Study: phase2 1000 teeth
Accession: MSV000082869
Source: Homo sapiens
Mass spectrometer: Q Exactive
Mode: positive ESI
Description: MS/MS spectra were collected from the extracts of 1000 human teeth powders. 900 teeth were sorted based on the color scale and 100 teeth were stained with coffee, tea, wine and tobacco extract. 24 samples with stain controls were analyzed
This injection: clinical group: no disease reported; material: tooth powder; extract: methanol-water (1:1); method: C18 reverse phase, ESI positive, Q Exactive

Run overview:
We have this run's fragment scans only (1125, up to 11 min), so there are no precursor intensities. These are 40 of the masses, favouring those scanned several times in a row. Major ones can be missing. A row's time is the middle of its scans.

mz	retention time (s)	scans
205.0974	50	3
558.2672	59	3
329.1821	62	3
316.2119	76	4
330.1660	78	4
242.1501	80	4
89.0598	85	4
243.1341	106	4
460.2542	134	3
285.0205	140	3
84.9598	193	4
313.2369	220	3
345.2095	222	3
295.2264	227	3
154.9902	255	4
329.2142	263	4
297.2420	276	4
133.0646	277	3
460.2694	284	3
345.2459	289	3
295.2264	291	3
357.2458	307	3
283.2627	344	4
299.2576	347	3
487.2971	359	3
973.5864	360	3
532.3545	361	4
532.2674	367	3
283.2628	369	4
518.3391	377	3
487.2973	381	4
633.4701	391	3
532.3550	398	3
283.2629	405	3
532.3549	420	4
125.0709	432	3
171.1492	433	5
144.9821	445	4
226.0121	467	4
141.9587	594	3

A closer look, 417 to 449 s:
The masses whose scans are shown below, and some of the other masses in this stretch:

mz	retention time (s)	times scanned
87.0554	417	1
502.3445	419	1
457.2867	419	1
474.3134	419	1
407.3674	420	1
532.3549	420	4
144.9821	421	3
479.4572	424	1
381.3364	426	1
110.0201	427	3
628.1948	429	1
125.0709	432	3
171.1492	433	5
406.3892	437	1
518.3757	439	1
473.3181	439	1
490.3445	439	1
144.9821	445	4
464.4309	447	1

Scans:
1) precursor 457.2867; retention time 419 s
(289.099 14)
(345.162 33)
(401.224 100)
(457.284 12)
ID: Likely formula C28H41O3P ([M+H]+, ion C28H42O3P+). (p = 0.71).
Fragment ions:
289.099: C16H18O3P+
345.162: C20H26O3P+
401.224: C24H34O3P+ (loss of C4H8)
457.284: precursor
Ranked candidates for C28H41O3P [M+H]+:
CC(C)(C)c1cc(C(C)(C)C)c2op(O)oc3c(C(C)(C)C)cc(C(C)(C)C)cc3c2c1, p=0.27
not listed, p=0.73

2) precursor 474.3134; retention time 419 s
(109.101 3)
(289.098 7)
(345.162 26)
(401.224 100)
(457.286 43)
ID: Appears at about the same time as scan 1, and together they fit one molecule, C28H41O3P, as [M+H]+ there and [M+NH4]+ here. The ion is then C28H45NO3P+.
Fragment ions:
289.098: C16H18O3P+
345.162: C20H26O3P+
401.224: C24H34O3P+ (loss of C4H11N)
457.286: C28H42O3P+ (loss of NH3)

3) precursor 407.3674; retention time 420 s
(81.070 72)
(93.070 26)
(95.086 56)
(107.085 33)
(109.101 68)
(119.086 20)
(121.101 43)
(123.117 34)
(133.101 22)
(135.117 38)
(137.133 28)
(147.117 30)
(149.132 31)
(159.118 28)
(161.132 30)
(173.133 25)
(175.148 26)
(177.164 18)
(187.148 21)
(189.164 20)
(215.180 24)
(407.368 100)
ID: Ion formula C30H47+; adduct and structure open. (p = 0.97).
Fragment ions:
81.070: C6H9+
93.070: C7H9+
95.086: C7H11+
107.085: C8H11+
109.101: C8H13+
119.086: C9H11+
121.101: C9H13+
123.117: C9H15+
133.101: C10H13+
135.117: C10H15+
137.133: C10H17+
147.117: C11H15+
149.132: C11H17+
159.118: C12H15+
161.132: C12H17+
173.133: C13H17+
175.148: C13H19+
177.164: C13H21+
187.148: C14H19+
189.164: C14H21+
215.180: C16H23+
407.368: precursor

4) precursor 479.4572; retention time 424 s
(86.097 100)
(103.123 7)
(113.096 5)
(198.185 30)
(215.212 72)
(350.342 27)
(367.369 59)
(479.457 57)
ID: Ion formula C30H59N2O2+; adduct and structure open. (p = 0.99).
Fragment ions:
86.097: C5H12N+
103.123: C5H15N2+
113.096: C7H13O+
198.185: C12H24NO+
215.212: C12H27N2O+
350.342: C23H44NO+
367.369: C23H47N2O+
479.457: precursor

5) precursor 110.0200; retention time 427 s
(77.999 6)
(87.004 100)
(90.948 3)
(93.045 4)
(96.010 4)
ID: Reads as inorganic or metal-containing ion. A better scan would help confirm this. (p = 0.90)

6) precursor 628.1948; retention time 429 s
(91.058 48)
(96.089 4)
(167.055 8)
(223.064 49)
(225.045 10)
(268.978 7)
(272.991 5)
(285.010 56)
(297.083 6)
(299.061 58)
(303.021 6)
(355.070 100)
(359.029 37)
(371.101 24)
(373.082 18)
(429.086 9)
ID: Reads as siloxane background ion. (p = 0.95)

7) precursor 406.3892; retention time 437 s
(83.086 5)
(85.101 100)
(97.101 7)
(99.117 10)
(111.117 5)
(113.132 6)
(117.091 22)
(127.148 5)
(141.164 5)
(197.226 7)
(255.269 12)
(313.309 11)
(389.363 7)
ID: Likely formula C23H48O4 ([M+NH4]+, ion C23H52NO4+). (p = 0.96).
Fragment ions:
83.086: C6H11+
85.101: C6H13+
97.101: C7H13+
99.117: C7H15+
111.117: C8H15+
113.132: C8H17+
117.091: C6H13O2+
127.148: C9H19+
141.164: C10H21+
197.226: C14H29+
313.309: C20H41O2+
389.363: C23H49O4+ (loss of NH3)
Ranked candidates for C23H48O4 [M+NH4]+:
CCCCCCCCCCCCCCOCC(C)OCC(C)OCC(C)O, p=0.23
2-[2-(2-tetradecoxypropoxy)propoxy]propan-1-ol, CCCCCCCCCCCCCCOC(C)COC(C)COC(C)CO, p=0.03
not listed, p=0.74

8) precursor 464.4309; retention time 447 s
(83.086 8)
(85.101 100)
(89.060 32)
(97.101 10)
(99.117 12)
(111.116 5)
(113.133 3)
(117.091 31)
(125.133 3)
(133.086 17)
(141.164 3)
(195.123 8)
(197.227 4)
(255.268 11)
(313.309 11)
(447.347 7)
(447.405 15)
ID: Likely formula C26H54O5 ([M+NH4]+, ion C26H58NO5+). (p = 0.97). Class: Organooxygen compounds.
Fragment ions:
83.086: C6H11+
85.101: C6H13+
97.101: C7H13+
99.117: C7H15+
111.116: C8H15+
117.091: C6H13O2+
195.123: C8H19O5+
255.268: C17H35O+
447.405: C26H55O5+ (loss of NH3)
Ranked candidates for C26H54O5 [M+NH4]+:
CCCCCCCCCCCCCCOCC(C)OCC(C)OCC(C)OCC(C)O (in silico), p=0.19
not listed, p=0.81

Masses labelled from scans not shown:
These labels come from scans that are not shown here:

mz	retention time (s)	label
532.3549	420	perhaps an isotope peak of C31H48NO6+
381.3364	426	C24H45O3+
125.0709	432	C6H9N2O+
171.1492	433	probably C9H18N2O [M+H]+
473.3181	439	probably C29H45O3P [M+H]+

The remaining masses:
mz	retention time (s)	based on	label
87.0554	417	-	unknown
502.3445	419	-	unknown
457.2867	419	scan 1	probably C28H41O3P [M+H]+
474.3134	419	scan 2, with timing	probably [M+NH4]+ of the molecule that gives 457.2867 (C28H41O3P)
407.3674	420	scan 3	C30H47+
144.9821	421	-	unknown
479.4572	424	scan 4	C30H59N2O2+
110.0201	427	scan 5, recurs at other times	probably an inorganic or metal-containing ion (perhaps background, or a peak's tail)
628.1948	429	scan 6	probably a siloxane background ion
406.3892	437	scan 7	probably C23H48O4 [M+NH4]+
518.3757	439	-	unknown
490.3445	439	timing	probably [M+NH4]+ of the molecule that gives 473.3181 (C29H45O3P)
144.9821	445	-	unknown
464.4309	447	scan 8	probably C26H54O5 [M+NH4]+

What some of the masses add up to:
- At 419 s, 2 masses probably come from one molecule, C28H41O3P: 457.2867 [M+H]+ and 474.3134 [M+NH4]+.
- At 439 s, 2 masses probably come from one molecule, C29H45O3P: 473.3181 [M+H]+ and 490.3445 [M+NH4]+.